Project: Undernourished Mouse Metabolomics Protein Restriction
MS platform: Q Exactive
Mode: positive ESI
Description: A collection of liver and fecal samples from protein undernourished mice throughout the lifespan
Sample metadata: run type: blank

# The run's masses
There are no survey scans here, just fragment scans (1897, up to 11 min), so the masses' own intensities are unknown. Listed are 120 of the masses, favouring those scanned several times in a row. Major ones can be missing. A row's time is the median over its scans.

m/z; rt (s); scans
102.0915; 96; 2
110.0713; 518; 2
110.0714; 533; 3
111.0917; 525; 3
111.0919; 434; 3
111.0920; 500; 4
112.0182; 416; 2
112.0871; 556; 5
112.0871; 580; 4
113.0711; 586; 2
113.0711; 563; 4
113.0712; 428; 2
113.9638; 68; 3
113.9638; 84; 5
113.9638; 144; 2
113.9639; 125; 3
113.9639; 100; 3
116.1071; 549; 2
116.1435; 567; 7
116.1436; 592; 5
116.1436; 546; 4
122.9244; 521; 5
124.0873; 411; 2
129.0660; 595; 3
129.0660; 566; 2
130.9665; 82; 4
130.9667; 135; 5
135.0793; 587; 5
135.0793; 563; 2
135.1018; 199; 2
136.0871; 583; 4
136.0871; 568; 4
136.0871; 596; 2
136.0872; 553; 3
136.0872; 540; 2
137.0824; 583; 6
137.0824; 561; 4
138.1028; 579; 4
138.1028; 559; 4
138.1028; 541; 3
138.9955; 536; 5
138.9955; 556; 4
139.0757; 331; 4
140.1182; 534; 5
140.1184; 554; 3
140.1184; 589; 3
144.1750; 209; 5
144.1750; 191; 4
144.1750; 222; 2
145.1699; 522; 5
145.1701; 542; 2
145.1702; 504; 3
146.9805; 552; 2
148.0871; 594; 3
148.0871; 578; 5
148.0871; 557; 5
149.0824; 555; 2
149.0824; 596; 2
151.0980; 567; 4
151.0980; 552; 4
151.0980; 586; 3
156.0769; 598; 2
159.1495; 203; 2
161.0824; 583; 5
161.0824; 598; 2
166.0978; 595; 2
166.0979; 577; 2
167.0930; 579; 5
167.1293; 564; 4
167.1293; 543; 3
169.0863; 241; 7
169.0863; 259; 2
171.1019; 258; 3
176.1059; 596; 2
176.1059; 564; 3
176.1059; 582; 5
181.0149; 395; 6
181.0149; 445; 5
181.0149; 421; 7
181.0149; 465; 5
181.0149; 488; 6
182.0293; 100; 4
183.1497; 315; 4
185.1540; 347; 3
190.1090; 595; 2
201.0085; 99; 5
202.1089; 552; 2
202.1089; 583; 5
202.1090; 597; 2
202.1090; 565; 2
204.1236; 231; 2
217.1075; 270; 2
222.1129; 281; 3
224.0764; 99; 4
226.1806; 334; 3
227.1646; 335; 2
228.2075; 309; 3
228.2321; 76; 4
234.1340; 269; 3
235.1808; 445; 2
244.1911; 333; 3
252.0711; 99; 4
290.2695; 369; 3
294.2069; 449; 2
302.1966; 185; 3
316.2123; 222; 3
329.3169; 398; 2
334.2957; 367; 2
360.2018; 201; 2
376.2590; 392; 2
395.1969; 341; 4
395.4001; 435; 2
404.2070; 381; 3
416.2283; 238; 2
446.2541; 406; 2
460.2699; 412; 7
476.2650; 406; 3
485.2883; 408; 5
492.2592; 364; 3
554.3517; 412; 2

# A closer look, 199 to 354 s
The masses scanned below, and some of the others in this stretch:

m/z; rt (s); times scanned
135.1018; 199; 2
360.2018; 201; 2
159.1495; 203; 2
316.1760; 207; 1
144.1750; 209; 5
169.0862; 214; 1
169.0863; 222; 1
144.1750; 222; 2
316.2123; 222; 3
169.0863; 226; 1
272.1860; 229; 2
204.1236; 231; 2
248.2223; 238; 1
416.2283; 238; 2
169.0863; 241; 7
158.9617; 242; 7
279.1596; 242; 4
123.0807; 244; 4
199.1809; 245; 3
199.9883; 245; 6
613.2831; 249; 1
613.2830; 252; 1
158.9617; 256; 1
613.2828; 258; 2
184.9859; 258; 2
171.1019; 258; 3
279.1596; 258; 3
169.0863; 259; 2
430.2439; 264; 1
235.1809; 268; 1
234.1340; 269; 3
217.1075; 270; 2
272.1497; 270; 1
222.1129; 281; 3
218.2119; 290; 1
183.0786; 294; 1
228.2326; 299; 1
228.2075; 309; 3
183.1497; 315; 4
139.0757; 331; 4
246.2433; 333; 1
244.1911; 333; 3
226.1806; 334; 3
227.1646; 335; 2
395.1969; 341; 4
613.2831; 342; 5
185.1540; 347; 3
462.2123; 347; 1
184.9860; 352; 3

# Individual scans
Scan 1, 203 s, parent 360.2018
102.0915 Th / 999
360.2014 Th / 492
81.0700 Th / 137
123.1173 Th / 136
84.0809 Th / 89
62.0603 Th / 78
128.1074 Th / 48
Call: Likely formula C17H29NO7 ([M+H]+, ion C17H30NO7+). Confidence 0.91.
Chance of each structure for C17H29NO7 [M+H]+: 0.13 CC1(C)CC(OC(=O)CC(CC(=O)O)C(=O)O)CC(C)(C)N1CCO (in silico); 0.87 something else
Peaks: 62.0603: C2H8NO+; 81.0700: C6H9+; 84.0809: C5H10N+; 102.0915: C5H12NO+; 123.1173: C9H15+; 128.1074: C7H14NO+; 360.2014: C17H30NO7+ precursor

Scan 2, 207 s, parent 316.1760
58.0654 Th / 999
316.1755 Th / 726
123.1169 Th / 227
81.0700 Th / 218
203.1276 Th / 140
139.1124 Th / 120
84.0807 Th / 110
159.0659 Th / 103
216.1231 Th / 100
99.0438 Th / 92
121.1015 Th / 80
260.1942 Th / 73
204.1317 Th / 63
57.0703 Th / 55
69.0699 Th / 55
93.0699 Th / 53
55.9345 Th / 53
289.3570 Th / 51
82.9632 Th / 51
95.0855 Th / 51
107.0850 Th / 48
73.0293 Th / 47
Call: Ion formula C15H26NO6+; adduct and structure open. Confidence 0.94.
Peaks: 57.0703: C4H9+; 58.0654: C3H8N+; 69.0699: C5H9+; 73.0293: C3H5O2+; 81.0700: C6H9+; 84.0807: C5H10N+; 93.0699: C7H9+; 95.0855: C7H11+; 99.0438: C5H7O2+; 107.0850: C8H11+; 121.1015: C9H13+; 123.1169: C9H15+; 139.1124: C9H15O+; 159.0659: C7H11O4+; 203.1276: C10H19O4+; 216.1231: C10H18NO4+; 316.1755: C15H26NO6+ precursor

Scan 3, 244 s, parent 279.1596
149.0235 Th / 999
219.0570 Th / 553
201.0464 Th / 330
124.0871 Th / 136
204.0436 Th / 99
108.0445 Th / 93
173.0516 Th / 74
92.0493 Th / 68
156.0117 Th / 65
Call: Likely Dibutyl phthalate, CCCCOC(=O)c1ccccc1C(=O)OCCCC or a close isomer (C16H22O4, [M+H]+).

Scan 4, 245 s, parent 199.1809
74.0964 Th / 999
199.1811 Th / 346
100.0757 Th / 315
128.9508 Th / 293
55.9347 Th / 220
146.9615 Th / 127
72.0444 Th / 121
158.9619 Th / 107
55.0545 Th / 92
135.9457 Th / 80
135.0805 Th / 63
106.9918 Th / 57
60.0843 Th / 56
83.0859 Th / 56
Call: Likely formula C11H22N2O ([M+H]+, ion C11H23N2O+). Confidence 0.91. Class: Organic carbonic acids and derivatives. A better scan would help confirm this.
Chance of each structure for C11H22N2O [M+H]+: 0.41 3-cyclohexyl-1,1-diethylurea, CCN(CC)C(=O)NC1CCCCC1; 0.59 something else
Peaks: 55.0545: C4H7+; 72.0444: C3H6NO+; 74.0964: C4H12N+; 83.0859: C6H11+; 100.0757: C5H10NO+ loss of C6H13N; 199.1811: C11H23N2O+ precursor

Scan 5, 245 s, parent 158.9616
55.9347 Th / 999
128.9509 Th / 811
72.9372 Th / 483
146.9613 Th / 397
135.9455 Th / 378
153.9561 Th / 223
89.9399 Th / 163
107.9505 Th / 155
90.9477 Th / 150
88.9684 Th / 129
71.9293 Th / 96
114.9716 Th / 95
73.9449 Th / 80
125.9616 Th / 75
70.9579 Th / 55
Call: Reads as salt cluster ion. Confidence 0.80.

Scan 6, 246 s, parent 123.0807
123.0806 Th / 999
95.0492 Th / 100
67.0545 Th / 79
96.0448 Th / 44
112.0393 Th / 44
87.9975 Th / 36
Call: Likely formula C8H10O ([M+H]+, ion C8H11O+). Confidence 0.79.
Chance of each structure for C8H10O [M+H]+: 0.21 5-ethoxycyclohexa-1,2,4-triene, CCOC1=CC=C=CC1; 0.06 1-prop-2-ynoxypenta-1,3-diene, C#CCOC=CC=CC; 0.06 7-methylbicyclo[3.1.1]hept-2-en-6-one, CC1C2C=CCC1C2=O; 0.67 something else
Peaks: 67.0545: C5H7+ loss of C3H4O; 95.0492: C6H7O+ loss of C2H4; 123.0806: C8H11O+ precursor

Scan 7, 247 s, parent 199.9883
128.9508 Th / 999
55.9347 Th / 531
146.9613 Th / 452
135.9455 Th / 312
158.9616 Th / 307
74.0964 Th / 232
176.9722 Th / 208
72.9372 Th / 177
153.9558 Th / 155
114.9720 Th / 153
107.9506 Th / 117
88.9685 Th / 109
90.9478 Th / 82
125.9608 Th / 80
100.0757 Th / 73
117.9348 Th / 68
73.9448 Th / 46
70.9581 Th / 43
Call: Reads as inorganic or metal-containing ion. Confidence 0.80.

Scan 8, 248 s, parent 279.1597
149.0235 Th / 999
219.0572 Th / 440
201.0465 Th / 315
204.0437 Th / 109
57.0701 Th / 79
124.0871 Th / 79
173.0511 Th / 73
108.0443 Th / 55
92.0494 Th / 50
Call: Likely Dibutyl phthalate, CCCCOC(=O)c1ccccc1C(=O)OCCCC or a close isomer (C16H22O4, [M+H]+). Confidence 0.76. Class: Benzene and substituted derivatives.
Peaks: 57.0701: C4H9+; 149.0235: C8H5O3+

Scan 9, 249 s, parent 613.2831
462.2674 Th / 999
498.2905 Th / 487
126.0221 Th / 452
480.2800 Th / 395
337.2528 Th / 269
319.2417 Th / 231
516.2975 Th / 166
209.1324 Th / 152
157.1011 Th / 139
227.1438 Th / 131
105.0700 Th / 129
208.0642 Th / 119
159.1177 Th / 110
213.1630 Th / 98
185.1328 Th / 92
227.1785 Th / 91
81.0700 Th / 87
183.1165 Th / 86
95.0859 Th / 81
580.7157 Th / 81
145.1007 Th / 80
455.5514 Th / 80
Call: Ion formula C26H49N2O10S2+; adduct and structure open. Confidence 0.97. Class: Steroids and steroid derivatives.
Peaks: 81.0700: C6H9+; 95.0859: C7H11+; 105.0700: C8H9+; 126.0221: C2H8NO3S+; 145.1007: C11H13+; 157.1011: C12H13+; 159.1177: C12H15+; 183.1165: C14H15+; 185.1328: C14H17+; 208.0642: C7H14NO4S+; 213.1630: C16H21+; 227.1438: C16H19O+; 498.2905: C23H48NO6S2+; 516.2975: C26H46NO7S+ loss of H3NO3S

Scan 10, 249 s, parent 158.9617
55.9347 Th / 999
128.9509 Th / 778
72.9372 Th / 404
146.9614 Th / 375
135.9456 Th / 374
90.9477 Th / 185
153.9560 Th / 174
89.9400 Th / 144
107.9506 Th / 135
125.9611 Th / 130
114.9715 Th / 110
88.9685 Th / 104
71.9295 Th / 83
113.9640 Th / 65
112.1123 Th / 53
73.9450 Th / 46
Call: Reads as salt cluster ion. Confidence 0.80.

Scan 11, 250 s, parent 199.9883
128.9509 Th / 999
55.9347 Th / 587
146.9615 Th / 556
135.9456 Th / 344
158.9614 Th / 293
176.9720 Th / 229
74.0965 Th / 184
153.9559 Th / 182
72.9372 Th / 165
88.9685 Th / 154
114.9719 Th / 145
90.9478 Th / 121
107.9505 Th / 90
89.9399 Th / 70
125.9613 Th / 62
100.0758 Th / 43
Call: Reads as inorganic or metal-containing ion. Confidence 0.80.

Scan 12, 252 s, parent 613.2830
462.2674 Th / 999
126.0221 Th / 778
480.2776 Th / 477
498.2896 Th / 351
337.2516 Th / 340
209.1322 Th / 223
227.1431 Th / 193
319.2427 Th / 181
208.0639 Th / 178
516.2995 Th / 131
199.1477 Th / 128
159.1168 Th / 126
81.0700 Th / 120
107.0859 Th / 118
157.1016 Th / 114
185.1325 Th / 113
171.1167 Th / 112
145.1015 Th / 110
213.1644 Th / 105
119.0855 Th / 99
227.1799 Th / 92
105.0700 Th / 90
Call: Ion formula C26H49N2O10S2+; adduct and structure open. Confidence 0.97. Class: Steroids and steroid derivatives.
Peaks: 81.0700: C6H9+; 105.0700: C8H9+; 107.0859: C8H11+; 119.0855: C9H11+; 126.0221: C2H8NO3S+; 145.1015: C11H13+; 157.1016: C12H13+; 159.1168: C12H15+; 171.1167: C13H15+; 185.1325: C14H17+; 199.1477: C15H19+; 208.0639: C7H14NO4S+; 213.1644: C16H21+; 227.1431: C16H19O+; 227.1799: C17H23+; 516.2995: C26H46NO7S+ loss of H3NO3S

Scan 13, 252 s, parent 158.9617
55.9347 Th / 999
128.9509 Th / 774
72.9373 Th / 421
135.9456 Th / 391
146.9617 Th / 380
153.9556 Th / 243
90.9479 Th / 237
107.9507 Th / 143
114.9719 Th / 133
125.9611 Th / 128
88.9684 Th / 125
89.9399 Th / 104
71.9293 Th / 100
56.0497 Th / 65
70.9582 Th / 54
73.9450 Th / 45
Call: Reads as salt cluster ion. Confidence 0.80.

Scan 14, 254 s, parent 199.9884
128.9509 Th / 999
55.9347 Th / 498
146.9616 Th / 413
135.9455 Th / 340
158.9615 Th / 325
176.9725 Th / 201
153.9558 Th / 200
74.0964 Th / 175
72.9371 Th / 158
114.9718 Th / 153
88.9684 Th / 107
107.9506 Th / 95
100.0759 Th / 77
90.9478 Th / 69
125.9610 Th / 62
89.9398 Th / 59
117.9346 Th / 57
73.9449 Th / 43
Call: Reads as inorganic or metal-containing ion. Confidence 0.80.

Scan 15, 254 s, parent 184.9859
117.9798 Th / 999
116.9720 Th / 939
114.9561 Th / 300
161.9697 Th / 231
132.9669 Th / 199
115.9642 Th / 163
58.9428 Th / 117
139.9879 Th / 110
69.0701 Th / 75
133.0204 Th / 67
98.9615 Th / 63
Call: Reads as inorganic or metal-containing ion. Confidence 0.80.

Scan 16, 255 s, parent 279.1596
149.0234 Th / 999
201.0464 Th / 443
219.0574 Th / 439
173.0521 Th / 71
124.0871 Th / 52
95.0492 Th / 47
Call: [M+H]+ of C16H22O4; a weak lead is Dibutyl phthalate, CCCCOC(=O)c1ccccc1C(=O)OCCCC or something close to it. Confidence 0.51. Class: Benzene and substituted derivatives.
Peaks: 95.0492: C6H7O+; 149.0234: C8H5O3+

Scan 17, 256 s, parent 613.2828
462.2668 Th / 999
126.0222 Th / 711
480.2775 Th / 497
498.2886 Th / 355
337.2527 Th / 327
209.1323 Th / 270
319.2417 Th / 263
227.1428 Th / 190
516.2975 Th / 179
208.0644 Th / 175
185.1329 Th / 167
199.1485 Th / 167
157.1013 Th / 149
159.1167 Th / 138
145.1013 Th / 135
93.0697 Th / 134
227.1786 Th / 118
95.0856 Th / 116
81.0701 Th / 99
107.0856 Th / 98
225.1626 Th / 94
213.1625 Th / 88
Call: [M+NH4]+ of C26H45NO10S2; a weak lead is 3-Sulfocholyltaurine, CC(CCC(=O)NCCS(=O)(=O)O)C1CCC2C3C(O)CC4CC(OS(=O)(=O)O)CCC4(C)C3CC(O)C12C or something close to it. Confidence 0.52. Class: Steroids and steroid derivatives.
Chance of each structure for C26H45NO10S2 [M+NH4]+: 0.26 3-Sulfocholyltaurine, CC(CCC(=O)NCCS(=O)(=O)O)C1CCC2C3C(O)CC4CC(OS(=O)(=O)O)CCC4(C)C3CC(O)C12C; 0.16 CC(CCC(=O)NCCS(=O)(=O)O)C1CCC2C3C(OS(=O)(=O)O)CC4CC(O)CCC4(C)C3CC(O)C12C; 0.58 something else
Peaks: 81.0701: C6H9+; 93.0697: C7H9+; 95.0856: C7H11+; 107.0856: C8H11+; 126.0222: C2H8NO3S+; 145.1013: C11H13+; 157.1013: C12H13+; 159.1167: C12H15+; 185.1329: C14H17+; 199.1485: C15H19+; 208.0644: C7H14NO4S+; 227.1428: C16H19O+; 227.1786: C17H23+; 516.2975: C26H46NO7S+ loss of H3NO3S

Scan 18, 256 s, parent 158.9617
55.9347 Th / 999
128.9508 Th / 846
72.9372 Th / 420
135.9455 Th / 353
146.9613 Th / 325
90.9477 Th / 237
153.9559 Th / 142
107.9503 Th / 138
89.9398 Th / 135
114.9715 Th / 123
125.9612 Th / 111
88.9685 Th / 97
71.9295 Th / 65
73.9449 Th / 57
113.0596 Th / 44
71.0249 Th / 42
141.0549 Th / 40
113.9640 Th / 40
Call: Reads as salt cluster ion. Confidence 0.80.

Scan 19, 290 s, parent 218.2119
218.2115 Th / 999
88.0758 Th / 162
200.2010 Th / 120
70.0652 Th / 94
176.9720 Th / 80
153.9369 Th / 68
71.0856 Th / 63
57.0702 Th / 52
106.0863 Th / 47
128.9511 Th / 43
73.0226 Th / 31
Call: Ion formula C12H28NO2+; adduct and structure open. Confidence 1.00. Class: Fatty Acyls.
Peaks: 57.0702: C4H9+; 71.0856: C5H11+; 200.2010: C12H26NO+ loss of H2O; 218.2115: C12H28NO2+ precursor

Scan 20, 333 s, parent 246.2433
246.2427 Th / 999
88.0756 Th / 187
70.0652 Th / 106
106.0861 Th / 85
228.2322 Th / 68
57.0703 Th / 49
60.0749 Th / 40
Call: Ion formula C14H32NO2+; adduct and structure open. Confidence 1.00.
Peaks: 57.0703: C4H9+; 228.2322: C14H30NO+ loss of H2O; 246.2427: C14H32NO2+ precursor

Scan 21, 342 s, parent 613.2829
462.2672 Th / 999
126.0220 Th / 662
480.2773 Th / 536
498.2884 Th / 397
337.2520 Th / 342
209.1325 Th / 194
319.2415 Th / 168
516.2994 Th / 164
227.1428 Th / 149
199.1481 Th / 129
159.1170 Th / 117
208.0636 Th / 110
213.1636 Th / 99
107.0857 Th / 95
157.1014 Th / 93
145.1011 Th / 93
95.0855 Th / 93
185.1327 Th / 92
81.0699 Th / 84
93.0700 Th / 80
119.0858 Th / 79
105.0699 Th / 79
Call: Ion formula C26H49N2O10S2+; adduct and structure open. Confidence 0.97. Class: Steroids and steroid derivatives.
Peaks: 81.0699: C6H9+; 93.0700: C7H9+; 95.0855: C7H11+; 105.0699: C8H9+; 107.0857: C8H11+; 119.0858: C9H11+; 126.0220: C2H8NO3S+; 145.1011: C11H13+; 157.1014: C12H13+; 159.1170: C12H15+; 185.1327: C14H17+; 199.1481: C15H19+; 208.0636: C7H14NO4S+; 213.1636: C16H21+; 227.1428: C16H19O+; 516.2994: C26H46NO7S+ loss of H3NO3S

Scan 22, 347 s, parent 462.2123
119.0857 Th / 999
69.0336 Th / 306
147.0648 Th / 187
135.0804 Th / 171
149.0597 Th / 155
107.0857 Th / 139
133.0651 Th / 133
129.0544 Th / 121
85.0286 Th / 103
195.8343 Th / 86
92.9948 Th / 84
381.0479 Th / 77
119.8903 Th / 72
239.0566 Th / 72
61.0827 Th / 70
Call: Likely formula C24H28O8 ([M+NH4]+, ion C24H32NO8+). Confidence 0.95.
Peaks: 69.0336: C4H5O+; 85.0286: C4H5O2+; 107.0857: C8H11+; 119.0857: C9H11+; 129.0544: C6H9O3+; 133.0651: C9H9O+; 135.0804: C9H11O+; 147.0648: C6H11O4+; 149.0597: C9H9O2+

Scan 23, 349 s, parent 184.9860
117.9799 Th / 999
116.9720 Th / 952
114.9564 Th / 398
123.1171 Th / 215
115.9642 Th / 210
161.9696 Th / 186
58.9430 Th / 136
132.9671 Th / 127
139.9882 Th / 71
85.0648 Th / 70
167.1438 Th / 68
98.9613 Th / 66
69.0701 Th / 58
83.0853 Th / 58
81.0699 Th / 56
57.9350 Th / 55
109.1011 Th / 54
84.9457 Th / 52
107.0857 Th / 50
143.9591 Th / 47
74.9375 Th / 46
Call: Reads as inorganic or metal-containing ion. Confidence 0.80.

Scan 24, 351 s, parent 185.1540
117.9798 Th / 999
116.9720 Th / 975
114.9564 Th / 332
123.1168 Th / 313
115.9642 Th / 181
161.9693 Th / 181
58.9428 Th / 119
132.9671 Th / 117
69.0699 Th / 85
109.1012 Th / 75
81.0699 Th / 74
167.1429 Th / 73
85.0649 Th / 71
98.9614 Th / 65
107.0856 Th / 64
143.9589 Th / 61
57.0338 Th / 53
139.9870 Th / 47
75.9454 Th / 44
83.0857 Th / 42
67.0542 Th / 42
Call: Likely formula C11H20O2 ([M+H]+, ion C11H21O2+). Much of the strong signal is not assigned to this ion.

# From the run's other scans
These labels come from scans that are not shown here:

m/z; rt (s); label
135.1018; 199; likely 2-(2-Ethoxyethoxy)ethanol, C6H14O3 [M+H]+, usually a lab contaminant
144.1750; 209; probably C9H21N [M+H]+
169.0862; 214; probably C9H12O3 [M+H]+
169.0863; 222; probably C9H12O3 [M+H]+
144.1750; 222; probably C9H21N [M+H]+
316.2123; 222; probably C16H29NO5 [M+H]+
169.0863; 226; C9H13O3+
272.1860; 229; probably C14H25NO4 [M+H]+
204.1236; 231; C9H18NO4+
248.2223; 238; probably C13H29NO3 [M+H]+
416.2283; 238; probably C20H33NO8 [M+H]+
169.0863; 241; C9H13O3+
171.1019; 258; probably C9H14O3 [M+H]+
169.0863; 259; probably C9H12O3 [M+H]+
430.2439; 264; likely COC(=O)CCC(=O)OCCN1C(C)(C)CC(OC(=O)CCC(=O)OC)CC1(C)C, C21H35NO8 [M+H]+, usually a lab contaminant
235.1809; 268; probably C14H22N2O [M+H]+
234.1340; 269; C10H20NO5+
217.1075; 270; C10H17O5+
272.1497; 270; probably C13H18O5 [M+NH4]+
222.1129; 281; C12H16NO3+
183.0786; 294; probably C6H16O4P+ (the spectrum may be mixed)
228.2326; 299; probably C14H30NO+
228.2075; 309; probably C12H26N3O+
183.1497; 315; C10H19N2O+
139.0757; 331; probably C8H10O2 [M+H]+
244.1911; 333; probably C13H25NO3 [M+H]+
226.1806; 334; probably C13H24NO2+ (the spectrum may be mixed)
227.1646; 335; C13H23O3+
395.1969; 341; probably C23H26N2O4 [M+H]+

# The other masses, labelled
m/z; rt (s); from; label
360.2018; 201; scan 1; probably C17H29NO7 [M+H]+
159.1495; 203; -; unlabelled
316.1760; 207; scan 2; C15H26NO6+
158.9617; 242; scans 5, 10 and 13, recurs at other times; probably a salt cluster ion (perhaps background, or a peak's tail)
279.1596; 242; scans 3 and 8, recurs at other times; likely Dibutyl phthalate or an isomer, C16H22O4 [M+H]+, usually a lab contaminant (perhaps background, or a peak's tail)
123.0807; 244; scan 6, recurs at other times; probably C8H10O [M+H]+ (perhaps background, or a peak's tail)
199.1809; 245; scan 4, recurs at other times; probably C11H22N2O [M+H]+ (perhaps background, or a peak's tail)
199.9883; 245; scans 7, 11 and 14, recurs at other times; probably an inorganic or metal-containing ion (perhaps background, or a peak's tail)
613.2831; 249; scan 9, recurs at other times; C26H49N2O10S2+ (perhaps background, or a peak's tail)
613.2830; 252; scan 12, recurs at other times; C26H49N2O10S2+ (perhaps background, or a peak's tail)
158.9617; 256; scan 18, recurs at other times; probably a salt cluster ion (perhaps background, or a peak's tail)
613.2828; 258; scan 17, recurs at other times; tentatively 3-Sulfocholyltaurine or an isomer, C26H45NO10S2 [M+NH4]+ (perhaps background, or a peak's tail)
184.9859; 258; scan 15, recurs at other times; probably an inorganic or metal-containing ion (perhaps background, or a peak's tail)
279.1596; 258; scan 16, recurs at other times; tentatively Dibutyl phthalate or an isomer, C16H22O4 [M+H]+, usually a lab contaminant (perhaps background, or a peak's tail)
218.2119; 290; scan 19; C12H28NO2+
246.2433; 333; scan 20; C14H32NO2+
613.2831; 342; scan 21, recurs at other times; C26H49N2O10S2+ (perhaps background, or a peak's tail)
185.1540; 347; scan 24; probably C11H20O2 [M+H]+ (the spectrum may be mixed)
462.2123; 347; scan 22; probably C24H28O8 [M+NH4]+
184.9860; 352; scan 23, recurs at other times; probably an inorganic or metal-containing ion (perhaps background, or a peak's tail)